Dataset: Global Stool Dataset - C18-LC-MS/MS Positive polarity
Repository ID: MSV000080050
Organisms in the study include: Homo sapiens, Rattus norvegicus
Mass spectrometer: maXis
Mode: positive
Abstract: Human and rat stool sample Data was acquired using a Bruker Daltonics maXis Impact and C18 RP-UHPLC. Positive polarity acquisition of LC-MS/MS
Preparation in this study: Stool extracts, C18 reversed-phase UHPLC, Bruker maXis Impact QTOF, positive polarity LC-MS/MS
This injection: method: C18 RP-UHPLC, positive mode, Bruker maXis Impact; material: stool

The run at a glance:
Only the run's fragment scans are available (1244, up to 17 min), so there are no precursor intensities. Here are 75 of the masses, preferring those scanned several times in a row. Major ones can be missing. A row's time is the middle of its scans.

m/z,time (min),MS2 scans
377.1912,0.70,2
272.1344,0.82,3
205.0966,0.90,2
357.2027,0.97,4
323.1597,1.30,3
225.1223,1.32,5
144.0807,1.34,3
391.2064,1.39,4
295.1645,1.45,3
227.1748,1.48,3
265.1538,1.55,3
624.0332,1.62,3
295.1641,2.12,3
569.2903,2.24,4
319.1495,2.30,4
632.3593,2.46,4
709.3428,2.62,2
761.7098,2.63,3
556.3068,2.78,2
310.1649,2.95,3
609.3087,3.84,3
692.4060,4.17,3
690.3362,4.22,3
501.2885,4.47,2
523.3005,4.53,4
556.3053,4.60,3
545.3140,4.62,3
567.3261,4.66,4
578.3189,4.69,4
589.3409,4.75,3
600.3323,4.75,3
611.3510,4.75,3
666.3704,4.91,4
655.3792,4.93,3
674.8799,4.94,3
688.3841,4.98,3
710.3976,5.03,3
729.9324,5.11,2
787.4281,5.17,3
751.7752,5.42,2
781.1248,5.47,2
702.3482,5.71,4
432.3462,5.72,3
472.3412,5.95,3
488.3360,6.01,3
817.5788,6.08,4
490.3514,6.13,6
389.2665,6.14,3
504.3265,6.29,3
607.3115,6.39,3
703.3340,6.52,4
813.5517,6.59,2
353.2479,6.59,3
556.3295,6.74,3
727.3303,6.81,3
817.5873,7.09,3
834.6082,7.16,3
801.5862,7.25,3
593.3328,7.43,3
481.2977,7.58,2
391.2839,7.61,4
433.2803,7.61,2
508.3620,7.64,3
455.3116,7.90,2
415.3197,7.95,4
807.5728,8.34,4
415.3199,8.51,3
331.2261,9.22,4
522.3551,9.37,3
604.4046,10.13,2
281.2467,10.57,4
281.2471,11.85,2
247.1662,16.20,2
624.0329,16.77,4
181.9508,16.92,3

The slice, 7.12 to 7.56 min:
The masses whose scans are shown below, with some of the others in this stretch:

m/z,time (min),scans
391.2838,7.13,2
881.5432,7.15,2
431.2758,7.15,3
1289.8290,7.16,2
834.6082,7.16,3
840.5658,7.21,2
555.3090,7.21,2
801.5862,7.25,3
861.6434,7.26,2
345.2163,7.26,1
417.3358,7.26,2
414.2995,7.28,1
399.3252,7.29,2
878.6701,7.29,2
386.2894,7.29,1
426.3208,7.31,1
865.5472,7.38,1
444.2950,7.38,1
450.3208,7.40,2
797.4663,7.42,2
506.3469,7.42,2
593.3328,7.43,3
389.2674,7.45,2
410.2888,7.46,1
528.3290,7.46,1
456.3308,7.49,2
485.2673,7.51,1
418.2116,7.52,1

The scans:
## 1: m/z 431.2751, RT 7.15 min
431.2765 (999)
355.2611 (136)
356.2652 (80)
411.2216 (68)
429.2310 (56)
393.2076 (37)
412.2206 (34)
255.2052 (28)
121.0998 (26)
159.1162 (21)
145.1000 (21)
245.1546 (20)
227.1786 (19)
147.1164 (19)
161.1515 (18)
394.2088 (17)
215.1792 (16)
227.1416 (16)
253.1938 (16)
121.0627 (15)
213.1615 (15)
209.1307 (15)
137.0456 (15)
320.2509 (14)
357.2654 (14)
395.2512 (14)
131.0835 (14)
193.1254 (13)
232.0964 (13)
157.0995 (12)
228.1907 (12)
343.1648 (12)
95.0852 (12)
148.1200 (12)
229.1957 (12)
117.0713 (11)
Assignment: cholic acid, CC(CCC(=O)O)C1CCC2C3C(O)CC4CC(O)CCC4(C)C3CC(O)C12C or a close isomer (C24H40O5, [M+Na]+). (p = 0.94). Class: Steroids and steroid derivatives.
Annotated peaks:
- 431.2765 = C24H40NaO5+ precursor
- 356.2652 = C22H37NaO2+•
- 245.1546 = C16H21O2+
- 229.1957 = C17H25+
- 227.1786 = C17H23+
- 227.1416 = C16H19O+
- 215.1792 = C16H23+
- 159.1162 = C12H15+
- 157.0995 = C12H13+
- 147.1164 = C11H15+
- 145.1000 = C11H13+
- 121.0998 = C9H13+
- 121.0627 = C6H10NaO+
- 95.0852 = C7H11+
Structure candidates for C24H40O5 [M+Na]+, most likely first:
- cholic acid, CC(CCC(=O)O)C1CCC2C3C(O)CC4CC(O)CCC4(C)C3CC(O)C12C 0.48
- avicholic acid, CC(CCC(=O)O)C1C(O)CC2C3C(O)CC4CC(O)CCC4(C)C3CCC21C 0.08
- 1,3,12-Trihydroxycholan-24-oic acid, CC(CCC(=O)O)C1CCC2C3CCC4CC(O)CC(O)C4(C)C3CC(O)C12C 0.06
- CC(CCC(=O)O)C1C(O)CC2C3C(O)CC4CCCCC4(C)C3CC(O)C21C 0.05
- 3alpha,12alpha,15alpha-Trihydroxy-5beta-cholan-24-oic Acid, CC(CCC(=O)O)C1CC(O)C2C3CCC4CC(O)CCC4(C)C3CC(O)C12C 0.05
- not listed 0.28

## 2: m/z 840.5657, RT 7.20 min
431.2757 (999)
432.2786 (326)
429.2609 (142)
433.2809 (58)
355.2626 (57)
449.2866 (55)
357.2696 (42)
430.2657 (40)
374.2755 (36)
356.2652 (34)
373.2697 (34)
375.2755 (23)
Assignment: Best ion formula, uncertain: C48H80NaO10+. The selected precursor is its M+1 isotope peak. (p = 0.71)

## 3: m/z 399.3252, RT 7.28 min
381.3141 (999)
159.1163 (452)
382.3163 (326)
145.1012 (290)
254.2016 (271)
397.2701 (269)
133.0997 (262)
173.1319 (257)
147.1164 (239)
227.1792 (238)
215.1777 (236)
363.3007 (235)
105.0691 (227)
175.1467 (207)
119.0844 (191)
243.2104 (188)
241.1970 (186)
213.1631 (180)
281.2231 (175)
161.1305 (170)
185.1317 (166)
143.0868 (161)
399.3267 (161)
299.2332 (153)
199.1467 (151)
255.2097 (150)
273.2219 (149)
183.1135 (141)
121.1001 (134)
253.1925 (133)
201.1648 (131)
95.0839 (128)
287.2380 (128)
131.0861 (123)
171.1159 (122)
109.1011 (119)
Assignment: Ion C27H43O2+, likely [M+H-2H2O]+ of C27H46O4; structure open. (p = 0.71). Class: Steroids and steroid derivatives.
Annotated peaks:
- 399.3267 = C27H43O2+ precursor
- 381.3141 = C27H41O+
- 363.3007 = C27H39+
- 287.2380 = C20H31O+
- 273.2219 = C19H29O+
- 255.2097 = C19H27+
- 254.2016 = C19H26+•
- 253.1925 = C19H25+
- 243.2104 = C18H27+
- 227.1792 = C17H23+
- 215.1777 = C16H23+
- 213.1631 = C16H21+
- 199.1467 = C15H19+
- 185.1317 = C14H17+
- 175.1467 = C13H19+
- 173.1319 = C13H17+
- 171.1159 = C13H15+
- 159.1163 = C12H15+
- 147.1164 = C11H15+
- 145.1012 = C11H13+
- 133.0997 = C10H13+
- 131.0861 = C10H11+
- 121.1001 = C9H13+
- 119.0844 = C9H11+
- 109.1011 = C8H13+
- 105.0691 = C8H9+
Structure candidates for C27H46O4 [M+H-2H2O]+, most likely first:
- 3alpha,7alpha,12alpha-trihydroxy-5beta-cholestan-26-al, CC(C=O)CCCC(C)C1CCC2C3C(O)CC4CC(O)CCC4(C)C3CC(O)C12C 0.17
- not listed 0.83

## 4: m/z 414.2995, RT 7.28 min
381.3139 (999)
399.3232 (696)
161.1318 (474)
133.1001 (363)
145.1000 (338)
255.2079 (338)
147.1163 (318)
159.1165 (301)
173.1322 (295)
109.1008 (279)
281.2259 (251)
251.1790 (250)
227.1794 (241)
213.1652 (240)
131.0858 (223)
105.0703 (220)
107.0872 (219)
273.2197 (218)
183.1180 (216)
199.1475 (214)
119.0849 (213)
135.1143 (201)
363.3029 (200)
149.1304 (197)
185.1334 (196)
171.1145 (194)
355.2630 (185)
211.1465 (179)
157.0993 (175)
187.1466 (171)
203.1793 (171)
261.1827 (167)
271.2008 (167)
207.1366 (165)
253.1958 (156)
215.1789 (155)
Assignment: Composition C26H40NO3+; not identified further. (p = 0.98). Class: Steroids and steroid derivatives. A better scan would help confirm this.
Annotated peaks:
- 355.2630 = C24H35O2+
- 281.2259 = C21H29+
- 273.2197 = C19H29O+
- 261.1827 = C17H25O2+
- 253.1958 = C19H25+
- 251.1790 = C19H23+
- 227.1794 = C17H23+
- 215.1789 = C16H23+
- 211.1465 = C16H19+
- 207.1366 = C13H19O2+
- 203.1793 = C15H23+
- 199.1475 = C15H19+
- 187.1466 = C14H19+
- 173.1322 = C13H17+
- 161.1318 = C12H17+
- 159.1165 = C12H15+
- 147.1163 = C11H15+
- 145.1000 = C11H13+
- 133.1001 = C10H13+
- 131.0858 = C10H11+
- 119.0849 = C9H11+
- 109.1008 = C8H13+
- 105.0703 = C8H9+

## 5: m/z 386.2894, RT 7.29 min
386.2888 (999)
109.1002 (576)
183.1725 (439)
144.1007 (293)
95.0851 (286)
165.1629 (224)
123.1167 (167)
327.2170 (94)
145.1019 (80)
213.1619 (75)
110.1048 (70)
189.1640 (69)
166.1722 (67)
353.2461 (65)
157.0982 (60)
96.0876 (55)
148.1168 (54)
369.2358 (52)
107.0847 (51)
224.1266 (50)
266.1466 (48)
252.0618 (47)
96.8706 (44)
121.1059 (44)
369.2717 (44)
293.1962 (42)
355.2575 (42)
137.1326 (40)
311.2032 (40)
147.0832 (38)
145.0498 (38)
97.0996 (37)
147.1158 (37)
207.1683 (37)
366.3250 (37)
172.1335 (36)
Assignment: Best ion formula, uncertain: C21H40NO5+. (p = 0.66).
Annotated peaks:
- 386.2888 = C21H40NO5+ precursor
- 327.2170 = C18H31O5+
- 189.1640 = C14H21+
- 183.1725 = C12H23O+
- 172.1335 = C9H18NO2+
- 165.1629 = C12H21+
- 147.1158 = C11H15+
- 145.0498 = C6H9O4+
- 144.1007 = C7H14NO2+
- 137.1326 = C10H17+
- 123.1167 = C9H15+
- 109.1002 = C8H13+
- 107.0847 = C8H11+
- 95.0851 = C7H11+

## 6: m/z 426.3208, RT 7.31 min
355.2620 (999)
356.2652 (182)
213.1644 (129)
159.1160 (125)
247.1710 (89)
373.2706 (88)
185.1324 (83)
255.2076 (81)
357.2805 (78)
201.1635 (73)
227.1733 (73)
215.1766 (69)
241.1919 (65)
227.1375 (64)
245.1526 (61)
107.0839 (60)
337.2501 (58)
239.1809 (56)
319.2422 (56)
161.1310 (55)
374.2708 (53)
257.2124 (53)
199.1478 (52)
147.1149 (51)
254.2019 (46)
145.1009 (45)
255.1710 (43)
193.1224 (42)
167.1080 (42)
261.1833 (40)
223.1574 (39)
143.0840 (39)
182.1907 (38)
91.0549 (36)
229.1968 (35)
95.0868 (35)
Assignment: Small ions: 159.1160 C12H15+. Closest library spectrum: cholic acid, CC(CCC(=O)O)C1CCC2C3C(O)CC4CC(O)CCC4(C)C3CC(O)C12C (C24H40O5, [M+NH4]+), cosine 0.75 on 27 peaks; too weak to name it.

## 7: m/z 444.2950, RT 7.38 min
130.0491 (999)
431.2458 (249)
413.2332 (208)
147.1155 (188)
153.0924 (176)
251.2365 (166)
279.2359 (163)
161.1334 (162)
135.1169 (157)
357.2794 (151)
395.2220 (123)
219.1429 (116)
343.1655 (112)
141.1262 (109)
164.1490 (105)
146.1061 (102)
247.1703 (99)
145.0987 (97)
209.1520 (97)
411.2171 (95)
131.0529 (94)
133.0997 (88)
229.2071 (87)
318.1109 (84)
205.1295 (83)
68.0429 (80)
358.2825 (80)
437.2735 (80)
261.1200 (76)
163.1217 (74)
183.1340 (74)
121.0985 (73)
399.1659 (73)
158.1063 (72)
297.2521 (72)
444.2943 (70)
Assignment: Small ions: 135.1169 C10H15+, 130.0491 C5H8NO3+.

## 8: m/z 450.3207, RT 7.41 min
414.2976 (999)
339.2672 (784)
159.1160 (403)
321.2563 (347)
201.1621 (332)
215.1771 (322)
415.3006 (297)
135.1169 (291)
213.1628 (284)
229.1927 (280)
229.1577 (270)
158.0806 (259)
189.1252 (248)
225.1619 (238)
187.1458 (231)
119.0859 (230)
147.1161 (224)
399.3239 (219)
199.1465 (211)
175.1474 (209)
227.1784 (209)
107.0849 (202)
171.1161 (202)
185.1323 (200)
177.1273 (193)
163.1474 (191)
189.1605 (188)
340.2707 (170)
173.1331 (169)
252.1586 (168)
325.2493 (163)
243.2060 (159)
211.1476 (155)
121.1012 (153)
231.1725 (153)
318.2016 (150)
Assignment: Tentative: glycodeoxycholic acid (C26H43NO5, [M+H]+), CC(CCC(=O)NCC(=O)O)C1CCC2C3CCC4CC(O)CCC4(C)C3CC(O)C12C, or a close isomer. Class: Lipids and lipid-like molecules / Steroids and steroid derivatives.
Annotated peaks:
- 414.2976 = C26H40NO3+
- 339.2672 = C24H35O+
- 321.2563 = C24H33+
- 252.1586 = C14H22NO3+
- 231.1725 = C16H23O+
- 229.1927 = C17H25+
- 229.1577 = C16H21O+
- 227.1784 = C17H23+
- 225.1619 = C17H21+
- 215.1771 = C16H23+
- 213.1628 = C16H21+
- 211.1476 = C16H19+
- 201.1621 = C15H21+
- 199.1465 = C15H19+
- 185.1323 = C14H17+
- 177.1273 = C12H17O+
- 175.1474 = C13H19+
- 173.1331 = C13H17+
- 159.1160 = C12H15+
- 158.0806 = C7H12NO3+
- 147.1161 = C11H15+
- 135.1169 = C10H15+
- 121.1012 = C9H13+
- 119.0859 = C9H11+
- 107.0849 = C8H11+

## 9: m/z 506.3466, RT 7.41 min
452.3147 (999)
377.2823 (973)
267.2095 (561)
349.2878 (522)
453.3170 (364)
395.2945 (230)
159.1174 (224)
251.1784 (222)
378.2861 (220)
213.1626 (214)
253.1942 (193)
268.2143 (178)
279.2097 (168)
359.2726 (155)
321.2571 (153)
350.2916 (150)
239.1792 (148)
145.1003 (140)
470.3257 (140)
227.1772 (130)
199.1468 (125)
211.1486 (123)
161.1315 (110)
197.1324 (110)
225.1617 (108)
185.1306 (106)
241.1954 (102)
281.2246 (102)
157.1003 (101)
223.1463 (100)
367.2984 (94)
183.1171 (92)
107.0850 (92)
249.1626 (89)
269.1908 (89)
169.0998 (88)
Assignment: Ion C29H48NO6+, likely [M+H]+ of C29H47NO6; structure open. (p = 0.85). Class: Steroids and steroid derivatives.
Annotated peaks:
- 470.3257 = C29H44NO4+
- 452.3147 = C29H42NO3+
- 395.2945 = C27H39O2+
- 377.2823 = C27H37O+
- 367.2984 = C26H39O+
- 359.2726 = C27H35+
- 349.2878 = C26H37+
- 281.2246 = C21H29+
- 269.1908 = C19H25O+
- 267.2095 = C20H27+
- 253.1942 = C19H25+
- 251.1784 = C19H23+
- 249.1626 = C19H21+
- 241.1954 = C18H25+
- 239.1792 = C18H23+
- 227.1772 = C17H23+
- 225.1617 = C17H21+
- 223.1463 = C17H19+
- 213.1626 = C16H21+
- 211.1486 = C16H19+
- 199.1468 = C15H19+
- 197.1324 = C15H17+
- 185.1306 = C14H17+
- 183.1171 = C14H15+
- 169.0998 = C13H13+
- 161.1315 = C12H17+
- 159.1174 = C12H15+
- 157.1003 = C12H13+
- 145.1003 = C11H13+
- 107.0850 = C8H11+

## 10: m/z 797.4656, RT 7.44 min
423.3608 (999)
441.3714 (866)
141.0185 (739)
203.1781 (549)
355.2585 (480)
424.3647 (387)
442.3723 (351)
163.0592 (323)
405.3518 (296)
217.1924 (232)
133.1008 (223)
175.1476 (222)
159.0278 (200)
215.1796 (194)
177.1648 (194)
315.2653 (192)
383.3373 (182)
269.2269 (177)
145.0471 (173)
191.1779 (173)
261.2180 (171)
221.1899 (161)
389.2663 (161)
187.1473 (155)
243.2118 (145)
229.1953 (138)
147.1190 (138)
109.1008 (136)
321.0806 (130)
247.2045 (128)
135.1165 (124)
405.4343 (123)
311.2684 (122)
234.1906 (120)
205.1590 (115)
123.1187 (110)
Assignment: Tentatively Soyasaponin III, CC1(C)CC(O)C2(C)CCC3(C)C(=CCC4C5(C)CCC(OC6OC(C(=O)O)C(O)C(O)C6OC6OC(CO)C(O)C(O)C6O)C(C)(CO)C5CCC43C)C2C1 or a related isomer (C42H68O14, [M+H]+). (p = 0.65).
Annotated peaks:
- 441.3714 = C30H49O2+
- 423.3608 = C30H47O+
- 405.3518 = C30H45+
- 389.2663 = C24H37O4+
- 321.0806 = C12H17O10+
- 315.2653 = C22H35O+
- 269.2269 = C20H29+
- 247.2045 = C17H27O+
- 229.1953 = C17H25+
- 221.1899 = C15H25O+
- 215.1796 = C16H23+
- 205.1590 = C14H21O+
- 203.1781 = C15H23+
- 191.1779 = C14H23+
- 187.1473 = C14H19+
- 175.1476 = C13H19+
- 163.0592 = C6H11O5+
- 159.0278 = C6H7O5+
- 141.0185 = C6H5O4+
- 135.1165 = C10H15+
- 133.1008 = C10H13+
- 109.1008 = C8H13+

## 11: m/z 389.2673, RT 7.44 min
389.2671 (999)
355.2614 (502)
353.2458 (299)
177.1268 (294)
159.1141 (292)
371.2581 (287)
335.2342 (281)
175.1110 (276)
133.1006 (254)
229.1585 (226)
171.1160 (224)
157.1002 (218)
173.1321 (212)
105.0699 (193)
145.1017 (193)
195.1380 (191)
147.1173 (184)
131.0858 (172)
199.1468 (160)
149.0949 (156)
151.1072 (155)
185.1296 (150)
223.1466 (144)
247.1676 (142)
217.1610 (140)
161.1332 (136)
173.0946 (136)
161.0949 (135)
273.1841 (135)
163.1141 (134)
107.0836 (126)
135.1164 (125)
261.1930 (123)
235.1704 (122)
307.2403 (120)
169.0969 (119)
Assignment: Composition C24H37O4+; not identified further. (p = 1.00). Class: Steroids and steroid derivatives.
Annotated peaks:
- 389.2671 = C24H37O4+ precursor
- 371.2581 = C24H35O3+
- 353.2458 = C24H33O2+
- 335.2342 = C24H31O+
- 307.2403 = C23H31+
- 273.1841 = C18H25O2+
- 247.1676 = C16H23O2+
- 229.1585 = C16H21O+
- 199.1468 = C15H19+
- 195.1380 = C12H19O2+
- 177.1268 = C12H17O+
- 175.1110 = C12H15O+
- 173.1321 = C13H17+
- 173.0946 = C12H13O+
- 171.1160 = C13H15+
- 161.0949 = C11H13O+
- 157.1002 = C12H13+
- 149.0949 = C10H13O+
- 147.1173 = C11H15+
- 145.1017 = C11H13+
- 135.1164 = C10H15+
- 133.1006 = C10H13+
- 131.0858 = C10H11+
- 105.0699 = C8H9+

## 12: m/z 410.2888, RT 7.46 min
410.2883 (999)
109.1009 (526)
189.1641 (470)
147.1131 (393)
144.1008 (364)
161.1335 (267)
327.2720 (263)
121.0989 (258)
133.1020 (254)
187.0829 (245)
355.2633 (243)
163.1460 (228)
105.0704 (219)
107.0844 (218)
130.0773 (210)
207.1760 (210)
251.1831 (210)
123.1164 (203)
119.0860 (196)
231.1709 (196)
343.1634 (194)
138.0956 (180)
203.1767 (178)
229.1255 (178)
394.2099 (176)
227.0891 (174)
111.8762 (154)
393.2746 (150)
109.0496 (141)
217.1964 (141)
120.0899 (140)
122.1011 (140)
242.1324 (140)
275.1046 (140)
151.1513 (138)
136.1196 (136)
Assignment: Best ion formula, uncertain: C23H40NO5+.

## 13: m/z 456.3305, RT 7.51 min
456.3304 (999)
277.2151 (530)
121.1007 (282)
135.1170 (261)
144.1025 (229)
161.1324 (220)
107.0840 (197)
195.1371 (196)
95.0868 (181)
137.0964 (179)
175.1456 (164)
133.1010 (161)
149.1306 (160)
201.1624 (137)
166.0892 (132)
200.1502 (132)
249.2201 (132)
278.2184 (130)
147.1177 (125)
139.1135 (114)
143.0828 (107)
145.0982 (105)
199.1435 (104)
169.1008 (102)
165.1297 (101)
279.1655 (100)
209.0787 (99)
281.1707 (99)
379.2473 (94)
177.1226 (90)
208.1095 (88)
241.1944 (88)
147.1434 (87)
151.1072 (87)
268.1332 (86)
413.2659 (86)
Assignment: A weak lead: CAR 18:2;O2, C25H45NO6, [M+H]+. A better scan would help confirm this. (p = 0.60).
Annotated peaks:
- 456.3304 = C25H46NO6+ precursor
- 379.2473 = C22H35O5+
- 277.2151 = C18H29O2+
- 249.2201 = C17H29O+
- 241.1944 = C18H25+
- 209.0787 = C11H13O4+
- 208.1095 = C12H16O3+•
- 201.1624 = C15H21+
- 195.1371 = C12H19O2+
- 169.1008 = C13H13+
- 161.1324 = C12H17+
- 144.1025 = C7H14NO2+
- 137.0964 = C9H13O+
- 135.1170 = C10H15+
- 133.1010 = C10H13+
- 121.1007 = C9H13+

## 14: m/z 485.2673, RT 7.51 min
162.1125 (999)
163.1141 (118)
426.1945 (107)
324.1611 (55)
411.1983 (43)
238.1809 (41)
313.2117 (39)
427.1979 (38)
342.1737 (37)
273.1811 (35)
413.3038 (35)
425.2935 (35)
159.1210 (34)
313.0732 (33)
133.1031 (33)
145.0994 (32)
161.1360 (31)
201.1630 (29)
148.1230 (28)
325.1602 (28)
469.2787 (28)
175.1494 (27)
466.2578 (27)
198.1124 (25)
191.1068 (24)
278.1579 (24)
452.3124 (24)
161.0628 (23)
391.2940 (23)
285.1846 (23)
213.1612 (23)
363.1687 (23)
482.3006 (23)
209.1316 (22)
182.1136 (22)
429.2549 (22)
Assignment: Precursor loses C3H9N to 426.1945. Small ions: 162.1125 C7H16NO3+. Tentative formulas, best first: C24H41N2O6S+ 0.10.

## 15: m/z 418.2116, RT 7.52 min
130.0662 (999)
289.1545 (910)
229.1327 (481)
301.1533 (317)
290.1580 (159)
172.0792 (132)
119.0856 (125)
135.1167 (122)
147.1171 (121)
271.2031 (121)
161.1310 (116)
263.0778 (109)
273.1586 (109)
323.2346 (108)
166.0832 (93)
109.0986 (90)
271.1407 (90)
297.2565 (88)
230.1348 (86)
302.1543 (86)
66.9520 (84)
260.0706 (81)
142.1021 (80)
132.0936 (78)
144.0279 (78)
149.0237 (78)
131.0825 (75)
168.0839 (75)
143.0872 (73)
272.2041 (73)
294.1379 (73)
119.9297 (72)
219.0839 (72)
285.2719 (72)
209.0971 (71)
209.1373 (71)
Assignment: Ion C25H28N3O3+, likely [M+H]+ of C25H27N3O3; structure open. A better scan would help confirm this. (p = 0.80).
Annotated peaks:
- 301.1533 = C17H21N2O3+
- 289.1545 = C16H21N2O3+
- 273.1586 = C16H21N2O2+
- 260.0706 = C17H10NO2+
- 229.1327 = C14H17N2O+
- 161.1310 = C12H17+
- 149.0237 = C8H5O3+
- 147.1171 = C11H15+
- 135.1167 = C10H15+
- 119.0856 = C9H11+

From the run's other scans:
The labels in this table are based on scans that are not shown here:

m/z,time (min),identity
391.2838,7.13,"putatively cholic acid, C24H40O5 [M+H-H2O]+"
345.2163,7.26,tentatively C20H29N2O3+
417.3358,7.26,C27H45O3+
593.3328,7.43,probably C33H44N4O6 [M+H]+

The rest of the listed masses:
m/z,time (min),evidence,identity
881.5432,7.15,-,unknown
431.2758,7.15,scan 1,"cholic acid or an isomer, C24H40O5 [M+Na]+"
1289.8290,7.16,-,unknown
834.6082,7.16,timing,probably [2M+NH4]+ of the molecule that gives 431.2758 (cholic acid or an isomer)
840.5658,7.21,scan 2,perhaps an isotope peak of C48H80NaO10+
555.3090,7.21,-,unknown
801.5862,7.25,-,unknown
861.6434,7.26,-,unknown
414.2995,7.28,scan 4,probably C26H40NO3+
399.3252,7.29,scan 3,probably C27H46O4 [M+H-2H2O]+
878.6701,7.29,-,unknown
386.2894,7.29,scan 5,tentatively C21H40NO5+
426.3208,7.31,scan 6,unknown
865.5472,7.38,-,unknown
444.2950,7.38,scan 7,unknown
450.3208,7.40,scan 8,"tentatively glycodeoxycholic acid or an isomer, C26H43NO5 [M+H]+"
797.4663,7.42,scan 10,"tentatively Soyasaponin III or an isomer, C42H68O14 [M+H]+"
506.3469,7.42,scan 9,probably C29H47NO6 [M+H]+
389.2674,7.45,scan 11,C24H37O4+
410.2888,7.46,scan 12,tentatively C23H40NO5+
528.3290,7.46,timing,probably [M+Na]+ of the molecule that gives 506.3469 (C29H47NO6)
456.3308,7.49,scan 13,"tentatively CAR 18:2;O2, C25H45NO6 [M+H]+"
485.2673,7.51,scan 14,unknown
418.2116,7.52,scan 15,probably C25H27N3O3 [M+H]+

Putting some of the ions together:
- At 7.15 min, 2 masses probably come from one molecule, cholic acid or an isomer (C24H40O5): 431.2758 [M+Na]+ and 834.6082 [2M+NH4]+.
- At 7.42 min, 2 masses probably come from one molecule, C29H47NO6: 506.3469 [M+H]+ and 528.3290 [M+Na]+.